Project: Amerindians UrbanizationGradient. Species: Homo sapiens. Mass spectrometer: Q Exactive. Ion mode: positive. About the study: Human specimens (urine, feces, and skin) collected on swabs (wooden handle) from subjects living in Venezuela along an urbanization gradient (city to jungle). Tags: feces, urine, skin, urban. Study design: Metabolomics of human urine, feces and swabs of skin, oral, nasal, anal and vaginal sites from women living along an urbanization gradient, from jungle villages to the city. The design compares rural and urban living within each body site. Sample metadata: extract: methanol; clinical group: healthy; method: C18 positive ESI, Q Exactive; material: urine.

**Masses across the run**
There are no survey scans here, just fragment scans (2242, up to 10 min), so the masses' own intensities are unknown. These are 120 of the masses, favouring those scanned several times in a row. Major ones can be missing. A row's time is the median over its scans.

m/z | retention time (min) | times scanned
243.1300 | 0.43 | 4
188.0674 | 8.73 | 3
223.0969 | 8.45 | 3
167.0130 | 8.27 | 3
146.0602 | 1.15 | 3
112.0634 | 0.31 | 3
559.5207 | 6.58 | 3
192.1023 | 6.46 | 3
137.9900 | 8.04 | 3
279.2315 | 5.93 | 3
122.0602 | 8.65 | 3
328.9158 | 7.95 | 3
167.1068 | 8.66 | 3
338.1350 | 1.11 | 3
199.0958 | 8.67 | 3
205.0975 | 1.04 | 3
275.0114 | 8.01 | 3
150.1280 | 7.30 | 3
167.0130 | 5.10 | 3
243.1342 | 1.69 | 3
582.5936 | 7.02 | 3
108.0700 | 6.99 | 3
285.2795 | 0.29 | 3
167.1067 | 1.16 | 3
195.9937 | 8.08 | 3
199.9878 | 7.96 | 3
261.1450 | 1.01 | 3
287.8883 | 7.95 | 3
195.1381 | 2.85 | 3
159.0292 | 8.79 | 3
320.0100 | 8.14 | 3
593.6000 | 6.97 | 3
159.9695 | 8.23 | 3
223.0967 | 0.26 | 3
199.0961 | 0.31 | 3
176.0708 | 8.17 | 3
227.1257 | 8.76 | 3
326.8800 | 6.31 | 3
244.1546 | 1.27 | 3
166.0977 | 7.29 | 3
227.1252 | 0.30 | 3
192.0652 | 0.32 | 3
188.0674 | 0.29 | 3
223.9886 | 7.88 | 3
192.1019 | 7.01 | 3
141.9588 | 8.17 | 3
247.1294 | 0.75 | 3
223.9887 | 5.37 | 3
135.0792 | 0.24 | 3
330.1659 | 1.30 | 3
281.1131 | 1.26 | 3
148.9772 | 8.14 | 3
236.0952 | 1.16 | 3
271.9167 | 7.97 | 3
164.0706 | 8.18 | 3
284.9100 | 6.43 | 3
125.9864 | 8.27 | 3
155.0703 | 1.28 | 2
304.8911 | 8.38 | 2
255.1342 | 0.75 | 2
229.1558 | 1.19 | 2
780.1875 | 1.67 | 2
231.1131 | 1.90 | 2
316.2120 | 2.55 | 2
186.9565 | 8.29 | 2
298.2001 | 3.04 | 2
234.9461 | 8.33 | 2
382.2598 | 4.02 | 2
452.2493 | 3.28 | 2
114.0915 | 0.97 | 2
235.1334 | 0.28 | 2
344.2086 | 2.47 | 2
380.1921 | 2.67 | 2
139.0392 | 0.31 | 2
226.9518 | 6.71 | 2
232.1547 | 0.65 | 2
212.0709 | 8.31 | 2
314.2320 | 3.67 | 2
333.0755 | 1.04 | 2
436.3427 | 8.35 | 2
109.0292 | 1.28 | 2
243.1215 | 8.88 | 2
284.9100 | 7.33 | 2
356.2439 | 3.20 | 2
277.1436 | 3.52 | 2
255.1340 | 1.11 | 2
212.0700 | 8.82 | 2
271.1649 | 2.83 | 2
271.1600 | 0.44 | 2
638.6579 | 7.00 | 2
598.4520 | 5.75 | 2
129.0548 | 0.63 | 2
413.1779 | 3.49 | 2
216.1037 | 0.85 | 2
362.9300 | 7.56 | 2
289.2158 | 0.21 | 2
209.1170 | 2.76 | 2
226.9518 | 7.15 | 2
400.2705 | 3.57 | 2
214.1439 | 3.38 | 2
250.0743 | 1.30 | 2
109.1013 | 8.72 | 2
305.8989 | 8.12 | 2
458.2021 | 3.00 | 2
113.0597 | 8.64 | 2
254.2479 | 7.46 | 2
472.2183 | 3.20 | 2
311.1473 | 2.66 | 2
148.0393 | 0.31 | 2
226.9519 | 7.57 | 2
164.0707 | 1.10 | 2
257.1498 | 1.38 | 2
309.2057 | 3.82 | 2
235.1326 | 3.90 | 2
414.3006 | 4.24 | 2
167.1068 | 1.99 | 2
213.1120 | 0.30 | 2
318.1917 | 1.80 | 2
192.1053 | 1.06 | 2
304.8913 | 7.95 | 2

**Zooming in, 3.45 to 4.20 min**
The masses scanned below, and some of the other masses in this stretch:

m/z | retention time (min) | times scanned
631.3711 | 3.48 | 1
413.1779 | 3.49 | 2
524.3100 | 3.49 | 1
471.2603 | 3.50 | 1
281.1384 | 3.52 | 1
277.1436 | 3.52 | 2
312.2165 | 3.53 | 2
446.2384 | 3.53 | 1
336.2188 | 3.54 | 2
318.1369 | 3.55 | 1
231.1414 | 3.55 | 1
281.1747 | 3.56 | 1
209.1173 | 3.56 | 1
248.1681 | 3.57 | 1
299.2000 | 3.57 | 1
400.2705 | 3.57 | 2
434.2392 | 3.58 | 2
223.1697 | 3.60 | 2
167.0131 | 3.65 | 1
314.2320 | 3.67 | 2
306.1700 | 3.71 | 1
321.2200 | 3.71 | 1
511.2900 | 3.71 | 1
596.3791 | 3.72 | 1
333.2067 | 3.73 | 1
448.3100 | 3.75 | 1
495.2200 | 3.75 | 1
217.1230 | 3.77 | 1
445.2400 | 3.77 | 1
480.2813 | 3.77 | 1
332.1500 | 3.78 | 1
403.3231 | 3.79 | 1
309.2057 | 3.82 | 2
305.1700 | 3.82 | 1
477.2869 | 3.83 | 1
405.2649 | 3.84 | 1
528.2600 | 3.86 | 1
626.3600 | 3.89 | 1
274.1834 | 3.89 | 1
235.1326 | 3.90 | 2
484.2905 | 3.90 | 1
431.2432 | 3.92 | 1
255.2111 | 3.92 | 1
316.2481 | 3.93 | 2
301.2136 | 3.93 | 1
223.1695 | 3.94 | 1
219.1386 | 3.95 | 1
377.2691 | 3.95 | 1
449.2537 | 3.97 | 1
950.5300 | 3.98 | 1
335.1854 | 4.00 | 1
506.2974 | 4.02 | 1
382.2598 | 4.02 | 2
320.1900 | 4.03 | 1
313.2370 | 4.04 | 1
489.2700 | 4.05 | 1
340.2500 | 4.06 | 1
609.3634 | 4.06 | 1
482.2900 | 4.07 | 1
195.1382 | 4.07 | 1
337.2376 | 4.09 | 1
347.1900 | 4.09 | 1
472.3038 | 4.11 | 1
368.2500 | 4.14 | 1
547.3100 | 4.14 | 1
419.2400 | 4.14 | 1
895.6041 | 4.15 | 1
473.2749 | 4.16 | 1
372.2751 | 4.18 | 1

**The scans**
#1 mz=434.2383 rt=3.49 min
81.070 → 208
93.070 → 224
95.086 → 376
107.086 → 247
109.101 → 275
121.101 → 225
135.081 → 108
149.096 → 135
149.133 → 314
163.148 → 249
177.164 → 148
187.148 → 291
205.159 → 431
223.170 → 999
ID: C20H36NO9+; most likely C20H32O9 as [M+NH4]+. No structure assigned.
Fragment ions: 223.170 = C14H23O2+ | 205.159 = C14H21O+ | 187.148 = C14H19+ | 177.164 = C13H21+ | 163.148 = C12H19+ | 149.133 = C11H17+ | 149.096 = C10H13O+ | 135.081 = C9H11O+ | 121.101 = C9H13+ | 109.101 = C8H13+ | 107.086 = C8H11+ | 95.086 = C7H11+ | 93.070 = C7H9+ | 81.070 = C6H9+

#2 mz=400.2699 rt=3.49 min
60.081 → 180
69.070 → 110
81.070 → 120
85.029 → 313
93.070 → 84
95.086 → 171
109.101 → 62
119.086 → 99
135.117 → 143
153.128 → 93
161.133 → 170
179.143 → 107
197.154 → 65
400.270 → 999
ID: acylcarnitine; CAR 14:2;O2; C21H37NO6; [M+H]+. The places of the oxygens and of any double bond are not determined.
Fragment ions: 400.270 = C21H38NO6+ (precursor) | 197.154 = C12H21O2+ | 179.143 = C12H19O+ | 161.133 = C12H17+ | 153.128 = C10H17O+ | 135.117 = C10H15+ | 119.086 = C9H11+ | 109.101 = C8H13+ | 95.086 = C7H11+ | 93.070 = C7H9+ | 85.029 = C4H5O2+ | 81.070 = C6H9+ | 69.070 = C5H9+ | 60.081 = C3H10N+

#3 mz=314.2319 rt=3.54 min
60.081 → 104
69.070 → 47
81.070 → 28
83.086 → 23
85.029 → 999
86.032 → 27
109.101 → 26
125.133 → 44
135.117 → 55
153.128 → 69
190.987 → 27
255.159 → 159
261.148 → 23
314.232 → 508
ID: [M+H]+ of CAR 10:1, C17H31NO4 (rule-based lipid annotation).
Fragment ions: 314.232 = C17H32NO4+ (precursor) | 255.159 = C14H23O4+ (loss of C3H9N) | 153.128 = C10H17O+ (loss of C7H15NO3) | 135.117 = C10H15+ (loss of C7H17NO4) | 125.133 = C9H17+ (loss of C8H15NO4) | 85.029 = C4H5O2+ | 69.070 = C5H9+ | 60.081 = C3H10N+

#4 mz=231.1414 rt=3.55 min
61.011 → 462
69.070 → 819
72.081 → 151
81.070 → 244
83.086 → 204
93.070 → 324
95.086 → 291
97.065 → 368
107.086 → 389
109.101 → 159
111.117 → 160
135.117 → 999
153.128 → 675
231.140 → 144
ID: Composition C12H23O2S+; not identified further.
Fragment ions: 231.140 = C12H23O2S+ (precursor) | 153.128 = C10H17O+ (loss of C2H6OS) | 135.117 = C10H15+ | 111.117 = C8H15+ (loss of C4H8O2S) | 109.101 = C8H13+ (loss of C4H10O2S) | 107.086 = C8H11+ | 97.065 = C6H9O+ (loss of C6H14OS) | 95.086 = C7H11+ (loss of C5H12O2S) | 93.070 = C7H9+ | 83.086 = C6H11+ (loss of C6H12O2S) | 81.070 = C6H9+ (loss of C6H14O2S) | 69.070 = C5H9+ (loss of C7H14O2S) | 61.011 = C2H5S+ (loss of C10H18O2)

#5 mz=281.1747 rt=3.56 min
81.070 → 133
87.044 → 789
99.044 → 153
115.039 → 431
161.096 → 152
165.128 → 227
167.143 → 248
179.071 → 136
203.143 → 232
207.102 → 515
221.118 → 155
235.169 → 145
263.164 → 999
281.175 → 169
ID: Composition C16H25O4+; not identified further.
Fragment ions: 281.175 = C16H25O4+ (precursor) | 263.164 = C16H23O3+ (loss of H2O) | 235.169 = C15H23O2+ (loss of CH2O2) | 221.118 = C13H17O3+ (loss of C3H8O) | 207.102 = C12H15O3+ (loss of C4H10O) | 203.143 = C14H19O+ (loss of C2H6O3) | 179.071 = C10H11O3+ (loss of C6H14O) | 167.143 = C11H19O+ (loss of C5H6O3) | 165.128 = C11H17O+ (loss of C5H8O3) | 161.096 = C11H13O+ (loss of C5H12O3) | 115.039 = C5H7O3+ (loss of C11H18O) | 99.044 = C5H7O2+ (loss of C11H18O2) | 87.044 = C4H7O2+ (loss of C12H18O2) | 81.070 = C6H9+

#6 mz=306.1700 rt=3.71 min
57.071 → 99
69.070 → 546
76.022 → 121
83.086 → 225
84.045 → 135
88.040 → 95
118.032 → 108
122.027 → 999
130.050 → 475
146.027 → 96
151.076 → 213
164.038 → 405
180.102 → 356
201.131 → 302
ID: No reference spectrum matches. No confident formula. Fragments with one fitting formula: 130.050 C5H8NO3+, 88.040 C3H6NO2+, 84.045 C4H6NO+, 83.086 C6H11+, 69.070 C5H9+, 57.071 C4H9+.

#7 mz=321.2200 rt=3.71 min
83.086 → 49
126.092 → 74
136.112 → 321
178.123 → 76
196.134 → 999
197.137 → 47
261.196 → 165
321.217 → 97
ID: Tentative composition C18H29N2O3+.
Fragment ions: 321.217 = C18H29N2O3+ (precursor) | 261.196 = C16H25N2O+ (loss of C2H4O2) | 196.134 = C11H18NO2+ (loss of C7H11NO) | 178.123 = C11H16NO+ (loss of C7H13NO2) | 136.112 = C9H14N+ (loss of C9H15NO3) | 126.092 = C7H12NO+ (loss of C11H17NO2) | 83.086 = C6H11+

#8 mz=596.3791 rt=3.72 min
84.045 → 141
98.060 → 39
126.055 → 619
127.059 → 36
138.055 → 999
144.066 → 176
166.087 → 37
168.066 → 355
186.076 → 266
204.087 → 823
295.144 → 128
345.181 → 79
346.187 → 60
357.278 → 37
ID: [M+H]+ of C32H53NO9; a weak lead is CC(=O)NC1C(OC2CC3C4CCC(C(C)CCC(=O)O)C4(C)CCC3C3(C)CCC(O)CC23)OC(CO)C(O)C1O or something close to it. Class: Steroids and steroid derivatives.
Fragment ions: 346.187 = C16H28NO7+ | 295.144 = C15H21NO5+• | 204.087 = C8H14NO5+ | 186.076 = C8H12NO4+ | 168.066 = C8H10NO3+ | 144.066 = C6H10NO3+ | 138.055 = C7H8NO2+ | 126.055 = C6H8NO2+ | 84.045 = C4H6NO+
Structure candidates for C32H53NO9 [M+H]+, most likely first: 0.11 CC(=O)NC1C(OC2CC3C4CCC(C(C)CCC(=O)O)C4(C)CCC3C3(C)CCC(O)CC23)OC(CO)C(O)C1O | 0.08 CC(=O)NC1C(OC2CCC3(C)C(C2)CC(O)C2C3CCC3(C)C(C(C)CCC(=O)O)CCC23)OC(CO)C(O)C1O | 0.05 CC(=O)NC1C(OC2CC3CC(O)CCC3(C)C3CCC4(C)C(C(C)CCC(=O)O)CCC4C23)OC(CO)C(O)C1O | 0.05 CC(=O)NC1C(OC2CCC3(C)C(CCC4C3CC(O)C3(C)C(C(C)CCC(=O)O)CCC43)C2)OC(CO)C(O)C1O | 0.04 CC(=O)NC1C(OC2CCC3(C)C(C2)C(O)CC2C4CCC(C(C)CCC(=O)O)C4(C)CCC23)OC(CO)C(O)C1O | 0.67 not listed

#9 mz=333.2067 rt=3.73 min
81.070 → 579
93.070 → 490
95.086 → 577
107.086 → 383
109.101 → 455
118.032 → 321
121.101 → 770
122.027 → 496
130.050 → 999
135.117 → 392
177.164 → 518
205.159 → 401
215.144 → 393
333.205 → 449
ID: Composition C20H29O4+; not identified further.
Fragment ions: 333.205 = C20H29O4+ (precursor) | 215.144 = C15H19O+ (loss of C5H10O3) | 205.159 = C14H21O+ (loss of C6H8O3) | 177.164 = C13H21+ (loss of C7H8O4) | 135.117 = C10H15+ (loss of C10H14O4) | 121.101 = C9H13+ | 109.101 = C8H13+ | 107.086 = C8H11+ | 95.086 = C7H11+ | 93.070 = C7H9+ | 81.070 = C6H9+

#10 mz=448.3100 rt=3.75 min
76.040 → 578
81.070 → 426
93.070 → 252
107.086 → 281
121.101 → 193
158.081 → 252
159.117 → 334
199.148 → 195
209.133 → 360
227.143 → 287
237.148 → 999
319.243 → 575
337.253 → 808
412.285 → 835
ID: Tentatively glycocholic acid, CC(CCC(=O)NCC(=O)O)C1CCC2C3C(O)CC4CC(O)CCC4(C)C3CC(O)C12C (C26H43NO6, [M+H-H2O]+). Class: Steroids and steroid derivatives.
Fragment ions: 412.285 = C26H38NO3+ (loss of 2 H2O) | 337.253 = C24H33O+ | 319.243 = C24H31+ | 237.148 = C14H21O3+ | 227.143 = C16H19O+ | 209.133 = C16H17+ | 199.148 = C15H19+ | 159.117 = C12H15+ | 158.081 = C7H12NO3+ | 121.101 = C9H13+ | 107.086 = C8H11+ | 93.070 = C7H9+ | 81.070 = C6H9+ | 76.040 = C2H6NO2+
Structure candidates for C26H43NO6 [M+H-H2O]+, most likely first: 0.60 glycocholic acid, CC(CCC(=O)NCC(=O)O)C1CCC2C3C(O)CC4CC(O)CCC4(C)C3CC(O)C12C | 0.05 CC(CCC(=O)NCC(=O)O)C1CCC2C3(O)CCC4CC(O)CCC4(C)C3CC(O)C12C | 0.35 not listed

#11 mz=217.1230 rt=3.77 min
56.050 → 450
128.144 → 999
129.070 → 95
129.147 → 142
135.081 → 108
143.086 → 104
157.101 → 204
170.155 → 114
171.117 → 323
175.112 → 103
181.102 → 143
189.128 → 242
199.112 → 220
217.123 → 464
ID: Composition C14H17O2+; not identified further.

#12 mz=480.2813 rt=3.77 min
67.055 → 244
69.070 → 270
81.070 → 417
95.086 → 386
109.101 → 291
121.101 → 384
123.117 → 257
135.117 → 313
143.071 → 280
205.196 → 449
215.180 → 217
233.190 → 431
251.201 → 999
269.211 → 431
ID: C22H42NO10+; most likely C22H38O10 as [M+NH4]+. No structure assigned.
Fragment ions: 269.211 = C16H29O3+ | 251.201 = C16H27O2+ | 233.190 = C16H25O+ | 215.180 = C16H23+ | 205.196 = C15H25+ | 143.071 = C7H11O3+ | 135.117 = C10H15+ | 123.117 = C9H15+ | 121.101 = C9H13+ | 109.101 = C8H13+ | 95.086 = C7H11+ | 81.070 = C6H9+ | 69.070 = C5H9+ | 67.055 = C5H7+

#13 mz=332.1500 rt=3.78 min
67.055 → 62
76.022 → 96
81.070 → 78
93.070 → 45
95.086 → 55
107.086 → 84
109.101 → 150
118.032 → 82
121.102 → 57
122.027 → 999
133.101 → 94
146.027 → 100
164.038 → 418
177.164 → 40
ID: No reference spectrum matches. No confident formula. Fragments with one fitting formula: 133.101 C10H13+, 121.102 C9H13+, 109.101 C8H13+, 107.086 C8H11+, 95.086 C7H11+, 81.070 C6H9+, 67.055 C5H7+.

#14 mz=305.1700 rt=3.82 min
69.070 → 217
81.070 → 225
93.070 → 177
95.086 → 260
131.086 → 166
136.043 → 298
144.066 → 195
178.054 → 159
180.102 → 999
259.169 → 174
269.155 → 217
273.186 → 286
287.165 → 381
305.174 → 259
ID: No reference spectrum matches. No confident formula. Fragments with one fitting formula: 144.066 C6H10NO3+, 131.086 C10H11+, 95.086 C7H11+, 93.070 C7H9+, 81.070 C6H9+, 69.070 C5H9+.

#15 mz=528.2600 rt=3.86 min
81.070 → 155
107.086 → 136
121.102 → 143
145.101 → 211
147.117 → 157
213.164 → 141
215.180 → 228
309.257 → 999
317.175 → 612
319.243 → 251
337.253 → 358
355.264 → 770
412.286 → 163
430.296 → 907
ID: C26H42NO8S+; most likely C26H41NO8S as [M+H]+. No structure assigned. Class: Steroids and steroid derivatives.
Fragment ions: 430.296 = C26H40NO4+ (loss of H2O4S) | 412.286 = C23H42NO3S+ (loss of C3O5) | 355.264 = C24H35O2+ (loss of C2H7NO6S) | 337.253 = C24H33O+ | 319.243 = C24H31+ | 317.175 = C19H25O4+ | 309.257 = C23H33+ | 215.180 = C16H23+ | 213.164 = C16H21+ | 147.117 = C11H15+ | 145.101 = C11H13+ | 121.102 = C9H13+ | 107.086 = C8H11+ | 81.070 = C6H9+
Structure candidates for C26H41NO8S [M+H]+, most likely first: 0.12 CC(CCC(=O)NCC(=O)O)C1CCC2C3CCC4CC(OS(=O)(=O)O)CCC4(C)C3CC(=O)C12C (in silico) | 0.88 not listed

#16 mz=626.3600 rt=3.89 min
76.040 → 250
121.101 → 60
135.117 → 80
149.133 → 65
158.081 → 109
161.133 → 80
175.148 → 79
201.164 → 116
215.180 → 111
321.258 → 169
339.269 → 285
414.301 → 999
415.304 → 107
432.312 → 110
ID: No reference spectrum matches. No confident formula. Fragments with one fitting formula: 161.133 C12H17+, 149.133 C11H17+, 135.117 C10H15+, 121.101 C9H13+, 76.040 C2H6NO2+.

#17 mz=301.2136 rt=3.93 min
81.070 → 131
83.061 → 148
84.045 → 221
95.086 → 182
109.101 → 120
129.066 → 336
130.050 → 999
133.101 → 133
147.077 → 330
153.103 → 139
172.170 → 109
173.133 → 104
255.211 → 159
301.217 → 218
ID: Composition C18H30NaO2+; not identified further. This ion alone may not settle the call. Much of the strong signal is not assigned to this ion.

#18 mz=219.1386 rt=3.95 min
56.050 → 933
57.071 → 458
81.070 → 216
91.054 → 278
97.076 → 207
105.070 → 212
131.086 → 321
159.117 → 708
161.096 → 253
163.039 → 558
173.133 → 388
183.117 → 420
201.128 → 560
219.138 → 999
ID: Composition C14H19O2+; not identified further.
Fragment ions: 219.138 = C14H19O2+ (precursor) | 201.128 = C14H17O+ (loss of H2O) | 183.117 = C14H15+ (loss of 2 H2O) | 173.133 = C13H17+ (loss of CH2O2) | 161.096 = C11H13O+ (loss of C3H6O) | 159.117 = C12H15+ (loss of C2H4O2) | 131.086 = C10H11+ (loss of C4H8O2) | 105.070 = C8H9+ (loss of C6H10O2) | 91.054 = C7H7+ (loss of C7H12O2) | 81.070 = C6H9+ (loss of C8H10O2) | 57.071 = C4H9+ (loss of C10H10O2)

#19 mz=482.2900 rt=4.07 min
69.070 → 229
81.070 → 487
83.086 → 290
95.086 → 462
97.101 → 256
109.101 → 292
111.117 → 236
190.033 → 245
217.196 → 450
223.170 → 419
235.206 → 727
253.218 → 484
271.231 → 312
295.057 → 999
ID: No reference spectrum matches. Candidate ion formulas, none certain: C22H45NO8P+ 0.10. Fragments with one fitting formula: 111.117 C8H15+, 109.101 C8H13+, 97.101 C7H13+, 95.086 C7H11+, 83.086 C6H11+, 81.070 C6H9+, 69.070 C5H9+.

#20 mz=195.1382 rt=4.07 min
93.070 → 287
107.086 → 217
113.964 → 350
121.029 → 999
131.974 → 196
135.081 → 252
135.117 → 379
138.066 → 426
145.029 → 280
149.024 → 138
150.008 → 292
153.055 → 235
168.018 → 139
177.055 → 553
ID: Composition C12H19O2+; not identified further.

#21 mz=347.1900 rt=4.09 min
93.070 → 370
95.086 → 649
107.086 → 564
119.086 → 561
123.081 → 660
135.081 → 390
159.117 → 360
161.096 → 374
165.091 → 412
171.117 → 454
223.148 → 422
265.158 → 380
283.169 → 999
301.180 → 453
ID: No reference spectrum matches. Candidate ion formulas, none certain: C19H28N2O2P+ 0.14. Fragments with one fitting formula: 171.117 C13H15+, 159.117 C12H15+, 119.086 C9H11+, 107.086 C8H11+, 95.086 C7H11+, 93.070 C7H9+.

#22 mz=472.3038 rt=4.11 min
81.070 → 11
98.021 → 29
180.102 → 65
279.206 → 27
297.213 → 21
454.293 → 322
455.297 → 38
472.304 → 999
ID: Likely Glycoursodeoxycholic acid, CC(CCC(=O)NCC(=O)O)C1CCC2C3C(O)CC4CC(O)CCC4(C)C3CCC12C or a close isomer (C26H43NO5, [M+Na]+). Class: Steroids and steroid derivatives.
Fragment ions: 472.304 = C26H43NNaO5+ (precursor) | 454.293 = C26H41NNaO4+ (loss of H2O) | 180.102 = C10H14NO2+ | 98.021 = C2H5NNaO2+
Structure candidates for C26H43NO5 [M+Na]+, most likely first: 0.21 Glycoursodeoxycholic acid, CC(CCC(=O)NCC(=O)O)C1CCC2C3C(O)CC4CC(O)CCC4(C)C3CCC12C | 0.07 Glycohyodeoxycholic acid, CC(CCC(=O)NCC(=O)O)C1CCC2C3CC(O)C4CC(O)CCC4(C)C3CCC12C | 0.06 glycodeoxycholic acid, CC(CCC(=O)NCC(=O)O)C1CCC2C3CCC4CC(O)CCC4(C)C3CC(O)C12C | 0.66 not listed

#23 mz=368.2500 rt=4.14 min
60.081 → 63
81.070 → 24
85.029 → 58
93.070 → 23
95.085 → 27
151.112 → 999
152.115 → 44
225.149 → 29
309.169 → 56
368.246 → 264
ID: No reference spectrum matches. No confident formula. Fragments with one fitting formula: 85.029 C4H5O2+, 60.081 C3H10N+.

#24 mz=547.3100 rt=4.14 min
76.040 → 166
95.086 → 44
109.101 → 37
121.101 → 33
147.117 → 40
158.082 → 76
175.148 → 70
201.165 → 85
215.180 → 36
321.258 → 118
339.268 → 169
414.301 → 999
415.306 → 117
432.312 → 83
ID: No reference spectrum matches. No confident formula. Fragments with one fitting formula: 158.082 C7H12NO3+, 76.040 C2H6NO2+.

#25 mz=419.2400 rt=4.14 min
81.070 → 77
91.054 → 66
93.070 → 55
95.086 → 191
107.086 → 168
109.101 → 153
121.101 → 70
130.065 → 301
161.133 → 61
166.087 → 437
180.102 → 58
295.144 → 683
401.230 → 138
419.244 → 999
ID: Tentative composition C24H35O6+. A better scan would help confirm this.

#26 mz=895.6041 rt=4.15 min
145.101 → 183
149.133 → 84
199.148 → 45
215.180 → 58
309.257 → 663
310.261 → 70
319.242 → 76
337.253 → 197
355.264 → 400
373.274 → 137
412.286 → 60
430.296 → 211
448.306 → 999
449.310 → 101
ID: Tentative composition C52H83N2O10+. Class: Steroids and steroid derivatives.
Fragment ions: 448.306 = C26H42NO5+ | 430.296 = C26H40NO4+ | 412.286 = C26H38NO3+ | 373.274 = C24H37O3+ | 355.264 = C24H35O2+ | 337.253 = C24H33O+ | 319.242 = C24H31+ | 309.257 = C23H33+ | 215.180 = C16H23+ | 199.148 = C15H19+ | 149.133 = C11H17+ | 145.101 = C11H13+

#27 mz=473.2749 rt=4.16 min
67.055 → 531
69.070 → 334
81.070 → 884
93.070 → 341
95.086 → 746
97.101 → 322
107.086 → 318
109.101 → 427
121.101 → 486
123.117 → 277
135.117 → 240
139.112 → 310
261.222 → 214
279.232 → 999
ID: Tentative composition C24H41O9+.
Fragment ions: 279.232 = C18H31O2+ (loss of C6H10O7) | 261.222 = C18H29O+ | 139.112 = C9H15O+ | 135.117 = C10H15+ | 123.117 = C9H15+ | 121.101 = C9H13+ | 109.101 = C8H13+ | 107.086 = C8H11+ | 97.101 = C7H13+ | 95.086 = C7H11+ | 93.070 = C7H9+ | 81.070 = C6H9+ | 69.070 = C5H9+ | 67.055 = C5H7+

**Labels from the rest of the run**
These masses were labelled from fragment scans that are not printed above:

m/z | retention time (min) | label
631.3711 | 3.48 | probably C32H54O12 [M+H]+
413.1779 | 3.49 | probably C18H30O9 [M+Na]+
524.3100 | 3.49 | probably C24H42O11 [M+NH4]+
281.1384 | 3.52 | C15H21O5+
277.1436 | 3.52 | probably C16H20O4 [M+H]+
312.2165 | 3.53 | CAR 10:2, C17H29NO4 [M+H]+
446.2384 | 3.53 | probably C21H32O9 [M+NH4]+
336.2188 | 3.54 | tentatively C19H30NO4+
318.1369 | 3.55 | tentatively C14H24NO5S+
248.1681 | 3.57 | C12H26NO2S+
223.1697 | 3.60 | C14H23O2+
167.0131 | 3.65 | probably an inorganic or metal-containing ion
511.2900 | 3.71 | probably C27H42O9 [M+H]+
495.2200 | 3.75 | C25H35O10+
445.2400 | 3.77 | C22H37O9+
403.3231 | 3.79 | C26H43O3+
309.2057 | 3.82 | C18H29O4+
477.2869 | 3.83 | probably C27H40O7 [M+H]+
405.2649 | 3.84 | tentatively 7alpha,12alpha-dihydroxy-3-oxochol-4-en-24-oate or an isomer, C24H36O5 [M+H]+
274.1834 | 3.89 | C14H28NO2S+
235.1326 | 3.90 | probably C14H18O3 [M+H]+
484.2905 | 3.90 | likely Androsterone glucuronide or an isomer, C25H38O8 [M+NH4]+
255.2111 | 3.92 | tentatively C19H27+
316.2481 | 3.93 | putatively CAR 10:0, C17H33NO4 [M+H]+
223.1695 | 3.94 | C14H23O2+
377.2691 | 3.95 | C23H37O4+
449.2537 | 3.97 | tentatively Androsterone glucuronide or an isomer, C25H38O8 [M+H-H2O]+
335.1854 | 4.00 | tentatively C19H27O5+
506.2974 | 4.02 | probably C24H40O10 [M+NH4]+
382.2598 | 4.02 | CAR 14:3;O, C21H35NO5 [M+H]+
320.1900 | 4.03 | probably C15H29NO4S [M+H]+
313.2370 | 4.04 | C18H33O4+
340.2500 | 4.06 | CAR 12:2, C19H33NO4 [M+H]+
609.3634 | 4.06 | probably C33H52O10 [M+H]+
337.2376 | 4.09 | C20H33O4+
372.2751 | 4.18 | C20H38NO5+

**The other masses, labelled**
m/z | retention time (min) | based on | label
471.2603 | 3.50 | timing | probably [M+H-2H2O]+ of the molecule that gives 524.3100 (C24H42O11)
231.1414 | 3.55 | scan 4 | C12H23O2S+
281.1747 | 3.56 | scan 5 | C16H25O4+
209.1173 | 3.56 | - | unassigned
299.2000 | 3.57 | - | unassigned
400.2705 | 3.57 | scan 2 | CAR 14:2;O2, C21H37NO6 [M+H]+
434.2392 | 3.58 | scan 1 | probably C20H32O9 [M+NH4]+
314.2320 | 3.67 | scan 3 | CAR 10:1, C17H31NO4 [M+H]+
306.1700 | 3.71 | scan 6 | unassigned
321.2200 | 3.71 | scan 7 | tentatively C18H29N2O3+
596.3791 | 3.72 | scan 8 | tentatively CC(=O)NC1C(OC2CC3C4CCC(C(C)CCC(=O)O)C4(C)CCC3C3(C)CCC(O)CC23)OC(CO)C(O)C1O or an isomer, C32H53NO9 [M+H]+
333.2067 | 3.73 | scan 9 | C20H29O4+
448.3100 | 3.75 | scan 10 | tentatively glycocholic acid, C26H43NO6 [M+H-H2O]+
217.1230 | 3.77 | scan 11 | probably C14H17O2+
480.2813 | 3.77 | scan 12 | probably C22H38O10 [M+NH4]+
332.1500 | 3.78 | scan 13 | unassigned
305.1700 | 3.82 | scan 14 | unassigned
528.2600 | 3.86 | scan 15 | probably C26H41NO8S [M+H]+
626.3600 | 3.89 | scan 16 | unassigned
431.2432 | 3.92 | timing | probably [M+H-2H2O]+ of the molecule that gives 484.2905 (likely Androsterone glucuronide or an isomer)
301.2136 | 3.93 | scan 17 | probably C18H30NaO2+ (the spectrum may be mixed)
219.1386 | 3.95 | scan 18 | C14H19O2+
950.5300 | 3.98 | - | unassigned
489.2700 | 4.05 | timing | probably [M+H]+ of the molecule that gives 506.2974 (C24H40O10)
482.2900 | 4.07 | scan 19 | unassigned
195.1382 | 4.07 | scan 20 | probably C12H19O2+
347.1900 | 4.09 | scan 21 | unassigned
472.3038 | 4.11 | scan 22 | likely Glycoursodeoxycholic acid or an isomer, C26H43NO5 [M+Na]+
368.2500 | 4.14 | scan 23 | unassigned
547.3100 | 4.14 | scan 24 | unassigned
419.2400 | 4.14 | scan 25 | tentatively C24H35O6+
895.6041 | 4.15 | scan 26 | tentatively C52H83N2O10+
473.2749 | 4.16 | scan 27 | tentatively C24H41O9+

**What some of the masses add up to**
- At 3.49 min, 2 masses probably come from one molecule, C24H42O11: 524.3100 [M+NH4]+ and 471.2603 [M+H-2H2O]+.
- At 3.90 min, 2 masses probably come from one molecule, likely Androsterone glucuronide or an isomer (C25H38O8): 484.2905 [M+NH4]+ and 431.2432 [M+H-2H2O]+.
- At 4.02 min, 2 masses probably come from one molecule, C24H40O10: 506.2974 [M+NH4]+ and 489.2700 [M+H]+.